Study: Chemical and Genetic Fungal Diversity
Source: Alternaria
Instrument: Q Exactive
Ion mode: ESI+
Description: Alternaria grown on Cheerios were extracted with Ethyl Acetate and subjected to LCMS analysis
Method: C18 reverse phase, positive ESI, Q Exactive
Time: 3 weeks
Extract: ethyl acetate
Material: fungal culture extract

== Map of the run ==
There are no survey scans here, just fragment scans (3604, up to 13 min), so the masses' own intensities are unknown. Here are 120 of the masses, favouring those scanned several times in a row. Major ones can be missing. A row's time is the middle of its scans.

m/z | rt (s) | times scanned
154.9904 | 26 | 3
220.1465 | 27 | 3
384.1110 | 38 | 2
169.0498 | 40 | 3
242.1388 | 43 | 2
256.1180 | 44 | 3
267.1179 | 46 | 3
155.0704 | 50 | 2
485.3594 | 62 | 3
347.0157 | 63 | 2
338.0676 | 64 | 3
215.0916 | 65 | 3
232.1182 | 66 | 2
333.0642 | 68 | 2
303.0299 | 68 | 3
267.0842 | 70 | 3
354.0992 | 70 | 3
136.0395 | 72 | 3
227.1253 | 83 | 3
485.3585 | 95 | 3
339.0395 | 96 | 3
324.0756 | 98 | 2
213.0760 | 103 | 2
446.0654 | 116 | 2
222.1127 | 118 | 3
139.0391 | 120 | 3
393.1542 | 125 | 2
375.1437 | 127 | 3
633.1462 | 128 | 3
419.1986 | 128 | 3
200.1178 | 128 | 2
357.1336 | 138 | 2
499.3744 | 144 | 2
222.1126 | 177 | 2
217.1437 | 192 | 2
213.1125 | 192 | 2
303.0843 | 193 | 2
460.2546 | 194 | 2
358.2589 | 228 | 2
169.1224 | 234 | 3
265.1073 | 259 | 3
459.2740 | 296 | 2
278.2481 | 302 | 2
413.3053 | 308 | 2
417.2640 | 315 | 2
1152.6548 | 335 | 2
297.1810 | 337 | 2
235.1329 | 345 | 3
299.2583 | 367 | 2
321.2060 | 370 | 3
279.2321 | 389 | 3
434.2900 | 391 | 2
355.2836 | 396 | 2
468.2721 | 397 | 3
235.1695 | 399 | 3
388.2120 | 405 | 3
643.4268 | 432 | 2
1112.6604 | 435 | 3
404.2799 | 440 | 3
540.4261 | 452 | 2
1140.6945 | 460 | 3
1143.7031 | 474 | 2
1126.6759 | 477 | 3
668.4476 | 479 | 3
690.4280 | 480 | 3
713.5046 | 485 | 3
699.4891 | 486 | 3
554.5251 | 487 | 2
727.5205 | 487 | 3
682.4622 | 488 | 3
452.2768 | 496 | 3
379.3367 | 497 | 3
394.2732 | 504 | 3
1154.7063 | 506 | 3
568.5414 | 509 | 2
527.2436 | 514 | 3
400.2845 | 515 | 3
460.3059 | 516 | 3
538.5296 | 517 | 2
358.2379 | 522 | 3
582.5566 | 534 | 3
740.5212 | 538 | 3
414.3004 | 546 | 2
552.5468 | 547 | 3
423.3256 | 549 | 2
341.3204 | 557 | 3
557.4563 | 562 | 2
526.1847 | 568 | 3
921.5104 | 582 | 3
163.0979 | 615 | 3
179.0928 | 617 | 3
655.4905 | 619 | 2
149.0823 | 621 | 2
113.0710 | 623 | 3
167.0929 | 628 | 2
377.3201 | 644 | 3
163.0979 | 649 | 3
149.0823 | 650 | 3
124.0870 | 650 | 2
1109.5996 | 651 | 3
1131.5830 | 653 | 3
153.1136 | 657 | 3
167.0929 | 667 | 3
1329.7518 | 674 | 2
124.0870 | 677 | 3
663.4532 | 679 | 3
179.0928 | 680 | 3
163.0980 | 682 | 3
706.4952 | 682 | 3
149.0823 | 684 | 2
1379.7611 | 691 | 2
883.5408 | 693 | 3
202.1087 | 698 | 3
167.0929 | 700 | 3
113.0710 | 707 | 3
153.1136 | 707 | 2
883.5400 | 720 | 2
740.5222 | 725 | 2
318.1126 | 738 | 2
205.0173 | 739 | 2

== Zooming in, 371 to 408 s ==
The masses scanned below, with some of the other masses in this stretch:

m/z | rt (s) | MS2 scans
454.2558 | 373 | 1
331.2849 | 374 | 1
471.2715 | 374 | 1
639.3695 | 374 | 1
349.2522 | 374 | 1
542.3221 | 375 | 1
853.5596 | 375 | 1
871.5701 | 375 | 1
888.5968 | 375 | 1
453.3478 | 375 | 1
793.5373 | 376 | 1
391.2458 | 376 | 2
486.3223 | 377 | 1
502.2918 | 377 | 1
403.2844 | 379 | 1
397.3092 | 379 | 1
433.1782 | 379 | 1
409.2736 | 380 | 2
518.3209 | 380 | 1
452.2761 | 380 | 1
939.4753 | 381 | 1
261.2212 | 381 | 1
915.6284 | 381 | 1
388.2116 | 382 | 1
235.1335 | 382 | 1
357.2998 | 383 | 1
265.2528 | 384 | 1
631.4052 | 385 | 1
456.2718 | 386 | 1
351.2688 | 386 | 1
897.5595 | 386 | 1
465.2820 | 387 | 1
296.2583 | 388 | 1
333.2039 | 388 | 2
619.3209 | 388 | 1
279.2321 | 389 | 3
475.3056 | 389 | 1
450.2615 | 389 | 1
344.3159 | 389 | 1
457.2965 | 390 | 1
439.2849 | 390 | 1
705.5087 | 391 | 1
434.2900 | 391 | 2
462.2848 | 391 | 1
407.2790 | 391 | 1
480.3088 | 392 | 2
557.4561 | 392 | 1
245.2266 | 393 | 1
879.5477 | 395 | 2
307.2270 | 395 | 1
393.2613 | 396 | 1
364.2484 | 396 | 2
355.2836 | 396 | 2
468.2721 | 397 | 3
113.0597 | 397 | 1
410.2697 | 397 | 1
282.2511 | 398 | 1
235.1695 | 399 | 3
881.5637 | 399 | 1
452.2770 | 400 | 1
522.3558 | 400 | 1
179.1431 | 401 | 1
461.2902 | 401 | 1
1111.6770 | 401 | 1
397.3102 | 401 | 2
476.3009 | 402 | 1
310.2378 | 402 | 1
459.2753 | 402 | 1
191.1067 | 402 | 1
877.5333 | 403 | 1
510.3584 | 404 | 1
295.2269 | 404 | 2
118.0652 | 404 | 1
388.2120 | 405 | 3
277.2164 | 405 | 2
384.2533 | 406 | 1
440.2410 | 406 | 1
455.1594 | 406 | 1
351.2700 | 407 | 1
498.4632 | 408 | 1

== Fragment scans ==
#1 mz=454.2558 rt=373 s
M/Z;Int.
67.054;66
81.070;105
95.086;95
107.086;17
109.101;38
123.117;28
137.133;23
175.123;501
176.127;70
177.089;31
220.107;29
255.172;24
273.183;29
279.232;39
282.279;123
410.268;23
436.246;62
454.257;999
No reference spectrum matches. Tentative formulas, best first: C22H36N3O7+ 0.14. Losses from the precursor: H2O to 436.246. Fragments with one fitting formula: 123.117 C9H15+, 109.101 C8H13+, 95.086 C7H11+, 81.070 C6H9+, 67.054 C5H7+.

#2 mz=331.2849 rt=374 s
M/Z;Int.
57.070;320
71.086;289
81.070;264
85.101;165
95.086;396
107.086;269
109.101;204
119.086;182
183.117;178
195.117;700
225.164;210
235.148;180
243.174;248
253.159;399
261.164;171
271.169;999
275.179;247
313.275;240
Composition C19H39O4+; not identified further.

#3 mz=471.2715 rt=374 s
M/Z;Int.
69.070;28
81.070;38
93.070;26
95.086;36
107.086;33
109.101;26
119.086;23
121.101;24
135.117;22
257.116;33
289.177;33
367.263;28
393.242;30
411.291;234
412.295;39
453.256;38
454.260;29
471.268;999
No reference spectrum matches. No formula scored well. Fragments with one fitting formula: 135.117 C10H15+, 119.086 C9H11+, 109.101 C8H13+, 107.086 C8H11+, 95.086 C7H11+, 93.070 C7H9+, 81.070 C6H9+, 69.070 C5H9+.

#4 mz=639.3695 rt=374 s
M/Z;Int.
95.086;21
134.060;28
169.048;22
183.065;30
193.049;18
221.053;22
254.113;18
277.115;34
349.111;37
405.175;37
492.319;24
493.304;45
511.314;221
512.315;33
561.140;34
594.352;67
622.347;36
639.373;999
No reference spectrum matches. No formula scored well. Fragments with one fitting formula: 95.086 C7H11+.

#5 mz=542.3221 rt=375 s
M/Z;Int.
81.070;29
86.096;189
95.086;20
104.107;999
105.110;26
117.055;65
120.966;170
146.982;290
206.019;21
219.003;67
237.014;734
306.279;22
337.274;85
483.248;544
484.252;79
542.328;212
Likely formula C26H50NO7P ([M+Na]+, ion C26H50NNaO7P+). Likely class: Glycerophospholipids.
Peak formulas, by exact mass: 86.096: C5H12N+ | 104.107: C5H14NO+ | 117.055: C5H9O3+ | 146.982: C2H5NaO4P+ | 219.003: C5H9NaO6P+ | 237.014: C5H11NaO7P+ | 337.274: C21H37O3+ | 483.248: C23H41NaO7P+ (C3H9N lost) | 542.328: C26H50NNaO7P+ (precursor)

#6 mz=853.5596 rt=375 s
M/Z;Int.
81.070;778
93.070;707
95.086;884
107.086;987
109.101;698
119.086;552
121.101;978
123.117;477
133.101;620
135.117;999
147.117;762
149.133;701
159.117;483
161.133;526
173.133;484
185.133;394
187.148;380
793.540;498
Tentative composition C54H77O8+. This ion alone may not settle the call.
Peak formulas, by exact mass: 81.070: C6H9+ | 93.070: C7H9+ | 95.086: C7H11+ | 107.086: C8H11+ | 109.101: C8H13+ | 119.086: C9H11+ | 123.117: C9H15+ | 133.101: C10H13+ | 135.117: C10H15+ | 147.117: C11H15+ | 149.133: C11H17+ | 159.117: C12H15+ | 161.133: C12H17+ | 173.133: C13H17+ | 185.133: C14H17+ | 187.148: C14H19+ | 793.540: C52H73O6+ (C2H4O2 lost)

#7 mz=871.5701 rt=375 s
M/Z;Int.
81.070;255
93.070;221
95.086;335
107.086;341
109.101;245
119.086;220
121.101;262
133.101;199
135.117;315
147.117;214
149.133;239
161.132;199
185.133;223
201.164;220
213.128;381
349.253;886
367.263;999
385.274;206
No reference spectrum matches. No formula scored well. Fragments with one fitting formula: 161.132 C12H17+, 149.133 C11H17+, 147.117 C11H15+, 135.117 C10H15+, 133.101 C10H13+, 119.086 C9H11+, 109.101 C8H13+, 107.086 C8H11+, 95.086 C7H11+, 93.070 C7H9+, 81.070 C6H9+.

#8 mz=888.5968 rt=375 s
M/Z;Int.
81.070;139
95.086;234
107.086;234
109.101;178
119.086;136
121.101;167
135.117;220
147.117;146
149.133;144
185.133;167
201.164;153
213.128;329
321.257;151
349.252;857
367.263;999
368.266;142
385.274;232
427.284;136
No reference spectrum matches. No formula scored well. Fragments with one fitting formula: 149.133 C11H17+, 147.117 C11H15+, 135.117 C10H15+, 119.086 C9H11+, 109.101 C8H13+, 107.086 C8H11+, 95.086 C7H11+, 81.070 C6H9+.

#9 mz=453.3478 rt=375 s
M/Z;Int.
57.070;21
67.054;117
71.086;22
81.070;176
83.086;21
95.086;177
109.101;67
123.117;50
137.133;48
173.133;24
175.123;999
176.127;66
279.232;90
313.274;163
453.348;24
Tentative composition C29H45N2O2+.
Peak formulas, by exact mass: 67.054: C5H7+ | 81.070: C6H9+ | 95.086: C7H11+ | 109.101: C8H13+ | 123.117: C9H15+ | 137.133: C10H17+ | 175.123: C11H15N2+ | 279.232: C18H31O2+ | 453.348: C29H45N2O2+ (precursor)

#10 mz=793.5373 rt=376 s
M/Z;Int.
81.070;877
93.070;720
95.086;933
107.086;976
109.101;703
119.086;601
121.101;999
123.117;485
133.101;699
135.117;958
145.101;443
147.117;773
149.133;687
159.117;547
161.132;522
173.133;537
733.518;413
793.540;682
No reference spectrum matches. No formula scored well. Losses from the precursor: C2H4O2 to 733.518. Fragments with one fitting formula: 173.133 C13H17+, 161.132 C12H17+, 159.117 C12H15+, 149.133 C11H17+, 147.117 C11H15+, 145.101 C11H13+, 135.117 C10H15+, 133.101 C10H13+, 123.117 C9H15+, 119.086 C9H11+, 109.101 C8H13+, 107.086 C8H11+, 95.086 C7H11+, 93.070 C7H9+, 81.070 C6H9+.

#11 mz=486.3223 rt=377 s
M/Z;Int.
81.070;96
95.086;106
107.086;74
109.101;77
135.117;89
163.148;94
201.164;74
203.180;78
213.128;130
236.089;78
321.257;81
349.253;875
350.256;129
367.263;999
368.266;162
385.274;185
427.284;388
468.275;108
Tentative composition C29H44NO5+.
Peak formulas, by exact mass: 81.070: C6H9+ | 95.086: C7H11+ | 107.086: C8H11+ | 109.101: C8H13+ | 135.117: C10H15+ | 163.148: C12H19+ | 201.164: C15H21+ | 203.180: C15H23+ | 213.128: C15H17O+ | 321.257: C24H33+ | 349.253: C25H33O+ | 367.263: C25H35O2+ | 385.274: C25H37O3+ | 427.284: C27H39O4+ (C2H5NO lost)

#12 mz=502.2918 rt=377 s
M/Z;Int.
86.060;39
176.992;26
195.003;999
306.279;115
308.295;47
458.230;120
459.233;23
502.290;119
Tentatively GP-NAE 18:1, CCCCCCCCC=CCCCCCCCC(=O)NCCOP(=O)(O)OCC(O)CO or a related isomer (C23H46NO7P, [M+Na]+).
Peak formulas, by exact mass: 195.003: C3H9NaO6P+ | 306.279: C20H36NO+ | 308.295: C20H38NO+ | 502.290: C23H46NNaO7P+ (precursor)

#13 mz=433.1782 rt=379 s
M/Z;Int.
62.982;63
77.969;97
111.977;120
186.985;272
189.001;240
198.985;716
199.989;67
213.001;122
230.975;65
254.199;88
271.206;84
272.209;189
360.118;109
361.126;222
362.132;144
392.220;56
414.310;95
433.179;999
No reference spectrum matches. No formula scored well.

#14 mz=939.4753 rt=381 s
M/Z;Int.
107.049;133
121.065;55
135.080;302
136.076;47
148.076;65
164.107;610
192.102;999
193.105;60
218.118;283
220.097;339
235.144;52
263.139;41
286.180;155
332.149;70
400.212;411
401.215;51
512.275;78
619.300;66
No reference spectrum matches. No formula scored well. Fragments with one fitting formula: 164.107 C10H14NO+, 135.080 C9H11O+, 121.065 C8H9O+, 107.049 C7H7O+.

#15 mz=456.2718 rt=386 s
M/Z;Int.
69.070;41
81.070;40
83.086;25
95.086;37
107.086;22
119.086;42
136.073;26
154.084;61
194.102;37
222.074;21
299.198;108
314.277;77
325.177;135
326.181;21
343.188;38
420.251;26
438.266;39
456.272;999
Tentative composition C25H39NNaO5+.
Peak formulas, by exact mass: 69.070: C5H9+ | 81.070: C6H9+ | 83.086: C6H11+ | 95.086: C7H11+ | 107.086: C8H11+ | 119.086: C9H11+ | 136.073: C6H11NNaO+ | 154.084: C6H13NNaO2+ | 194.102: C7H16NO5+ | 222.074: C9H13NNaO4+ | 299.198: C18H28NaO2+ | 325.177: C19H26NaO3+ | 343.188: C19H28NaO4+ | 456.272: C25H39NNaO5+ (precursor)

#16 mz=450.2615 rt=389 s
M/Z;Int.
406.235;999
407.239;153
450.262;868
Tentative composition C26H37NNaO4+. This ion alone may not settle the call.
Peak formulas, by exact mass: 406.235: C24H33NNaO3+ (C2H4O lost) | 450.262: C26H37NNaO4+ (precursor)

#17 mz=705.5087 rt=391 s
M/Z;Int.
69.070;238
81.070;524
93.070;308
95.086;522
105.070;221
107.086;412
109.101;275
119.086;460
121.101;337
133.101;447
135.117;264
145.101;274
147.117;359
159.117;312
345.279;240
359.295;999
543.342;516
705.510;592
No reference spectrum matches. Tentative formulas, best first: C45H69O6+ 0.55. If right, neutral C45H68O6, [M+H]+. Assuming C45H69O6+: fragments: 359.295 C24H39O2+, 345.279 C23H37O2+, 159.117 C12H15+, 147.117 C11H15+, 145.101 C11H13+, 135.117 C10H15+, 133.101 C10H13+, 119.086 C9H11+, 109.101 C8H13+, 107.086 C8H11+, 105.070 C8H9+, 95.086 C7H11+, 93.070 C7H9+, 81.070 C6H9+, 69.070 C5H9+.

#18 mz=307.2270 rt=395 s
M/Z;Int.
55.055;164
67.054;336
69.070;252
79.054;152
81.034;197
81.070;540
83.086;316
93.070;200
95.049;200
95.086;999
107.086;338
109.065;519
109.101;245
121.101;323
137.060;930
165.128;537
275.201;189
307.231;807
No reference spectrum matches. No formula scored well. Losses from the precursor: CH4O to 275.201. Fragments with one fitting formula: 165.128 C11H17O+, 109.101 C8H13+, 109.065 C7H9O+, 107.086 C8H11+, 95.086 C7H11+, 95.049 C6H7O+, 93.070 C7H9+, 83.086 C6H11+, 81.070 C6H9+, 81.034 C5H5O+, 79.054 C6H7+, 69.070 C5H9+, 67.054 C5H7+, 55.055 C4H7+.

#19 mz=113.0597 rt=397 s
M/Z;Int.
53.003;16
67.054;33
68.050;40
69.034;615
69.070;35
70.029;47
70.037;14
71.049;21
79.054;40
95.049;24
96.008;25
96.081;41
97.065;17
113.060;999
[M+H-H2O]+ of C6H10O3; best candidate, uncertain: (Hydroxyethyl)methacrylate, C=C(C)C(=O)OCCO.
Peak formulas, by exact mass: 67.054: C5H7+ (CH2O2 lost) | 69.034: C4H5O+ (C2H4O lost) | 69.070: C5H9+ (CO2 lost) | 113.060: C6H9O2+ (precursor)
Structure candidates for C6H10O3 [M+H-H2O]+, most likely first: (Hydroxyethyl)methacrylate, C=C(C)C(=O)OCCO 0.67 | something else 0.33

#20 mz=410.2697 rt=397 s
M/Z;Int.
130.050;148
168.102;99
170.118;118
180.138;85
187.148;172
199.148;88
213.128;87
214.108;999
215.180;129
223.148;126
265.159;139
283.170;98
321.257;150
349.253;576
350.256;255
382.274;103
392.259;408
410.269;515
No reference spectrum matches. No formula scored well. Losses from the precursor: H2O to 392.259, CO to 382.274. Fragments with one fitting formula: 170.118 C9H16NO2+, 130.050 C5H8NO3+.

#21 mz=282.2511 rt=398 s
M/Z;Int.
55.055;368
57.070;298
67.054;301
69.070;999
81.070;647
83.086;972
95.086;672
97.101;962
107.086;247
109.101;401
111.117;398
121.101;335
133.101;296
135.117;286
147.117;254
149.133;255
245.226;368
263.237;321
Tentative composition C18H33O2+. The selected precursor is its M+1 isotope peak.

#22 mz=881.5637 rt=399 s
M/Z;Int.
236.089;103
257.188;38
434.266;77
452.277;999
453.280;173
Tentatively Antibiotic PF 1052, CCC(C)C1C(=O)C(=C(O)C2C3C(C)CC(C)CC3C=CC2C2(C)OC2C)C(=O)N1C or a related isomer (C26H39NO4, [2M+Na]+). This ion alone may not settle the call.
Peak formulas, by exact mass: 236.089: C10H15NNaO4+ | 434.266: C26H37NNaO3+ | 452.277: C26H39NNaO4+

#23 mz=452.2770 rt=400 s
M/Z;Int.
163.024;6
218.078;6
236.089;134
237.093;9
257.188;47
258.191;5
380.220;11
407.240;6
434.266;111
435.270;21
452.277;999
Comes out with scan 22, and the two masses fit one molecule, C26H39NO4, as [2M+Na]+ there and [M+Na]+ here. Tentatively Antibiotic PF 1052, CCC(C)C1C(=O)C(=C(O)C2C3C(C)CC(C)CC3C=CC2C2(C)OC2C)C(=O)N1C or a related isomer (C26H39NO4, [M+Na]+).
Peak formulas, by exact mass: 218.078: C10H13NNaO3+ | 236.089: C10H15NNaO4+ | 257.188: C16H26NaO+ | 380.220: C22H31NNaO3+ (C4H8O lost) | 434.266: C26H37NNaO3+ (H2O lost) | 452.277: C26H39NNaO4+ (precursor)

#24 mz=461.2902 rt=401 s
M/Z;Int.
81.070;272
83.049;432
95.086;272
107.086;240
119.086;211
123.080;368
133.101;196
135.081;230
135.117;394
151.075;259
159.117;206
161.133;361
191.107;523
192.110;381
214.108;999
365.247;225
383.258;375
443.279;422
Composition C27H41O6+; not identified further. This scan alone may not settle the call.
Peak formulas, by exact mass: 81.070: C6H9+ | 83.049: C5H7O+ | 95.086: C7H11+ | 107.086: C8H11+ | 119.086: C9H11+ | 123.080: C8H11O+ | 133.101: C10H13+ | 135.081: C9H11O+ | 135.117: C10H15+ | 151.075: C9H11O2+ | 159.117: C12H15+ | 161.133: C12H17+ | 191.107: C12H15O2+ | 365.247: C25H33O2+ | 383.258: C25H35O3+ (C2H6O3 lost) | 443.279: C27H39O5+ (H2O lost)

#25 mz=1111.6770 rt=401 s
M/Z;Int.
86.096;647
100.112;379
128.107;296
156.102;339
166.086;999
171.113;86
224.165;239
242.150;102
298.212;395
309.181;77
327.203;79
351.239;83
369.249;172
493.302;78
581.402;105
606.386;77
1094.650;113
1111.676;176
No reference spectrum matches. No formula scored well. Losses from the precursor: NH3 to 1094.650. Fragments with one fitting formula: 171.113 C8H15N2O2+, 156.102 C8H14NO2+, 128.107 C7H14NO+, 100.112 C6H14N+, 86.096 C5H12N+.

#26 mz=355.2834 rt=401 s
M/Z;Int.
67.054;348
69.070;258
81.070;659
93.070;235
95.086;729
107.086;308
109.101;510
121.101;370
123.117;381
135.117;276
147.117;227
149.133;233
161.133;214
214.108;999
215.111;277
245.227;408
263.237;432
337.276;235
Composition C21H39O4+; not identified further.
Peak formulas, by exact mass: 67.054: C5H7+ | 69.070: C5H9+ | 81.070: C6H9+ | 93.070: C7H9+ | 95.086: C7H11+ | 107.086: C8H11+ | 109.101: C8H13+ | 123.117: C9H15+ | 135.117: C10H15+ | 147.117: C11H15+ | 149.133: C11H17+ | 161.133: C12H17+ | 245.227: C18H29+ | 263.237: C18H31O+ (C3H8O3 lost)

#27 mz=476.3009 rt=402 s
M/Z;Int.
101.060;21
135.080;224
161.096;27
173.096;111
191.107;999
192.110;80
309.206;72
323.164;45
Likely CCCCOCCOCC(O)COc1ccc(C(C)(C)c2ccc(OCC3CO3)cc2)cc1 (C27H38O6, [M+NH4]+). Likely class: Benzene and substituted derivatives.
Peak formulas, by exact mass: 135.080: C9H11O+ | 173.096: C12H13O+ | 191.107: C12H15O2+ | 309.206: C18H29O4+
Structure candidates for C27H38O6 [M+NH4]+, most likely first: CCCCOCCOCC(O)COc1ccc(C(C)(C)c2ccc(OCC3CO3)cc2)cc1 0.78 | something else 0.22

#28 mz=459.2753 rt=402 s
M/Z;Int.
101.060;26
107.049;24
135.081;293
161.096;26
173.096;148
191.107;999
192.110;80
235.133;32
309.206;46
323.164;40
Comes out with scan 27, and together they fit one molecule, C27H38O6, as [M+NH4]+ there and [M+H]+ here. Likely CCCCOCCOCC(O)COc1ccc(C(C)(C)c2ccc(OCC3CO3)cc2)cc1 (C27H38O6, [M+H]+).
Peak formulas, by exact mass: 135.081: C9H11O+ | 173.096: C12H13O+ | 191.107: C12H15O2+ | 309.206: C18H29O4+
Structure candidates for C27H38O6 [M+H]+, most likely first: CCCCOCCOCC(O)COc1ccc(C(C)(C)c2ccc(OCC3CO3)cc2)cc1 0.71 | something else 0.29

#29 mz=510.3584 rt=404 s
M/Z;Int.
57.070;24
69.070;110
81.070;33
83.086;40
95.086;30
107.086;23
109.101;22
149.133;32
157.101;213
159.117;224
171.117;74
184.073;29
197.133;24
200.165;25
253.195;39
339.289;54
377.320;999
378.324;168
Tentative composition C32H48NO4+.
Peak formulas, by exact mass: 69.070: C5H9+ | 83.086: C6H11+ | 157.101: C12H13+ | 159.117: C12H15+ | 171.117: C13H15+ | 339.289: C21H39O3+ | 377.320: C28H41+

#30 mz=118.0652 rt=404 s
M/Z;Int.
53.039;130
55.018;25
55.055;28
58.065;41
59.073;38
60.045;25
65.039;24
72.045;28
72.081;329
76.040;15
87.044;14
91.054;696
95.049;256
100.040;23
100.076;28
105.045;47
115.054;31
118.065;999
Tentative composition C8H8N+.
Peak formulas, by exact mass: 53.039: C4H5+ (C4H3N lost) | 91.054: C7H7+ (HCN lost) | 118.065: C8H8N+ (precursor)

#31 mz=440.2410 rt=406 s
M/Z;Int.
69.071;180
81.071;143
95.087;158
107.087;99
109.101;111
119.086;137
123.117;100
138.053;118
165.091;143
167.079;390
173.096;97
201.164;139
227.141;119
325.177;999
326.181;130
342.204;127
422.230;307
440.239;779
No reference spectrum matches. Tentative formulas, best first: C19H39NO8P+ 0.84; C24H35NNaO5+ 0.12. If right, neutral C19H38NO8P, [M+H]+. Assuming C19H39NO8P+: assigned product ions: 422.230 C19H37NO7P+, 342.204 C14H33NO6P+, 325.177 C14H30O6P+, 227.141 C9H24O4P+, 201.164 C15H21+, 173.096 C12H13O+, 165.091 C10H13O2+, 123.117 C9H15+, 119.086 C9H11+, 109.101 C8H13+. Losses from the precursor: H2O to 422.230.

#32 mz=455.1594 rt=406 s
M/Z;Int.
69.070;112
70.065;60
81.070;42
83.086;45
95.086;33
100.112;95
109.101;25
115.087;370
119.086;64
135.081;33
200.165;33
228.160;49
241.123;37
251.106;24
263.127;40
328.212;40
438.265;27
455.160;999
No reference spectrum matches. Tentative formulas, best first: C19H27N4O7S+ 0.19; C27H23N2O5+ 0.08. Fragments with one fitting formula: 135.081 C9H11O+, 119.086 C9H11+, 115.087 C5H11N2O+, 109.101 C8H13+, 100.112 C6H14N+, 95.086 C7H11+, 83.086 C6H11+, 81.070 C6H9+, 70.065 C4H8N+, 69.070 C5H9+.

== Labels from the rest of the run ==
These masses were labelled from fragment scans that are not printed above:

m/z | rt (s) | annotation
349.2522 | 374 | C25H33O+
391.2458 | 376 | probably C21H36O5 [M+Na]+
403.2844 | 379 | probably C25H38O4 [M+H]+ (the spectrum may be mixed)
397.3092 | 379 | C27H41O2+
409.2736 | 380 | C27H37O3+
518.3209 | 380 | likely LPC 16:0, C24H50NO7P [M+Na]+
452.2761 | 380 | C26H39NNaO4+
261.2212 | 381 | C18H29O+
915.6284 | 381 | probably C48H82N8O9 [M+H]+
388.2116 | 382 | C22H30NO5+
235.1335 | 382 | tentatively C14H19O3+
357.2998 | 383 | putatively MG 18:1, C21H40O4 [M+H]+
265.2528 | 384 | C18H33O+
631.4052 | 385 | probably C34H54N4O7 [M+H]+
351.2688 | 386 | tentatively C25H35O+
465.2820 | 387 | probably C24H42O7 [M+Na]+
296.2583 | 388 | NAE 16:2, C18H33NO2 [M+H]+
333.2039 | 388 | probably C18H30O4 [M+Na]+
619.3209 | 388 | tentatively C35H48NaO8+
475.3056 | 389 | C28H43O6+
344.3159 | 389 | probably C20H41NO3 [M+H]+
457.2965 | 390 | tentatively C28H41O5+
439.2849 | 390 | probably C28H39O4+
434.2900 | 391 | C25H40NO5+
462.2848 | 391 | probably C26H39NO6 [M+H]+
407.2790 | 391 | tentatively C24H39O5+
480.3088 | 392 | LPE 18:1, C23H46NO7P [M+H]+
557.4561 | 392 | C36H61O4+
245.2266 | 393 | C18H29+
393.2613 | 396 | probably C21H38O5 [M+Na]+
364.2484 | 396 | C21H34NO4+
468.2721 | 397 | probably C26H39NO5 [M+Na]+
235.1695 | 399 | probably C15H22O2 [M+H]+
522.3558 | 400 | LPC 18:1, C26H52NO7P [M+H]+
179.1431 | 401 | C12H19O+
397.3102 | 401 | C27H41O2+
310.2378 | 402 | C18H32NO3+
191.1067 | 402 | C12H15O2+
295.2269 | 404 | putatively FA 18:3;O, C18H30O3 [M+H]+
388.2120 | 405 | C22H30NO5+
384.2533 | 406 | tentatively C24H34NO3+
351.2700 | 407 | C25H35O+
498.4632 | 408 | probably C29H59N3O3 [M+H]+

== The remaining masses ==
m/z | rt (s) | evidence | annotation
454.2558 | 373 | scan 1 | unassigned
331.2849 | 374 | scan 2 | probably C19H39O4+
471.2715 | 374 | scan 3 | unassigned
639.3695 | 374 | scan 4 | unassigned
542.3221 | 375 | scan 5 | probably C26H50NO7P [M+Na]+
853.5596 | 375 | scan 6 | tentatively C54H77O8+
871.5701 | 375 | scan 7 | unassigned
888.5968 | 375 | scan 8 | unassigned
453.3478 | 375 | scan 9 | tentatively C29H45N2O2+
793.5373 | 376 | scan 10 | unassigned
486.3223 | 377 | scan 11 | tentatively C29H44NO5+
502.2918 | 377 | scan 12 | tentatively GP-NAE 18:1 or an isomer, C23H46NO7P [M+Na]+
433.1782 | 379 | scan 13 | unassigned
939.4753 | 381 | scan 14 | unassigned
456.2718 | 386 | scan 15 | tentatively C25H39NNaO5+
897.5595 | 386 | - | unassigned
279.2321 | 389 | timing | probably [M+H-NH3]+ of the molecule that gives 296.2583 (NAE 16:2)
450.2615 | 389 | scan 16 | tentatively C26H37NNaO4+
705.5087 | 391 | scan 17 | unassigned
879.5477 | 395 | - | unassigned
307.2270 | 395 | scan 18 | unassigned
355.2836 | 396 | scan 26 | C21H39O4+
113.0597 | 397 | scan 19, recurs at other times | tentatively (Hydroxyethyl)methacrylate, C6H10O3 [M+H-H2O]+, usually a lab contaminant (perhaps background, or a peak's tail)
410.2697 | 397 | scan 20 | unassigned
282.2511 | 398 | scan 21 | perhaps an isotope peak of C18H33O2+
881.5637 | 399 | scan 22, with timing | probably [2M+Na]+ of the molecule that gives 452.2770 (tentatively Antibiotic PF 1052 or an isomer)
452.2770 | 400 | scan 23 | tentatively Antibiotic PF 1052 or an isomer, C26H39NO4 [M+Na]+
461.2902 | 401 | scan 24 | probably C27H41O6+
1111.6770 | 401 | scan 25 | unassigned
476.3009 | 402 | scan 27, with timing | probably [M+NH4]+ of the molecule that gives 459.2753 (C27H38O6), usually a lab contaminant
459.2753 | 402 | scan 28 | likely CCCCOCCOCC(O)COc1ccc(C(C)(C)c2ccc(OCC3CO3)cc2)cc1, C27H38O6 [M+H]+, usually a lab contaminant
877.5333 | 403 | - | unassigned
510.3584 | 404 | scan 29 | tentatively C32H48NO4+
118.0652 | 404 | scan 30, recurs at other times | tentatively C8H8N+ (perhaps background, or a peak's tail)
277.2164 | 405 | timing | probably [M+H-H2O]+ of the molecule that gives 295.2269 (putatively FA 18:3;O)
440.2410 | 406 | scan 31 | unassigned
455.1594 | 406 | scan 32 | unassigned

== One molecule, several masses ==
- At 388 s, 2 masses probably come from one molecule, NAE 16:2 (C18H33NO2): 296.2583 [M+H]+ and 279.2321 [M+H-NH3]+.
- At 400 s, 2 masses probably come from one molecule, tentatively Antibiotic PF 1052 or an isomer (C26H39NO4): 452.2770 [M+Na]+ and 881.5637 [2M+Na]+.
- At 402 s, 2 masses probably come from one molecule, likely CCCCOCCOCC(O)COc1ccc(C(C)(C)c2ccc(OCC3CO3)cc2)cc1 (C27H38O6), usually a lab contaminant: 459.2753 [M+H]+ and 476.3009 [M+NH4]+.
- At 404 s, 2 masses probably come from one molecule, putatively FA 18:3;O (C18H30O3): 295.2269 [M+H]+ and 277.2164 [M+H-H2O]+.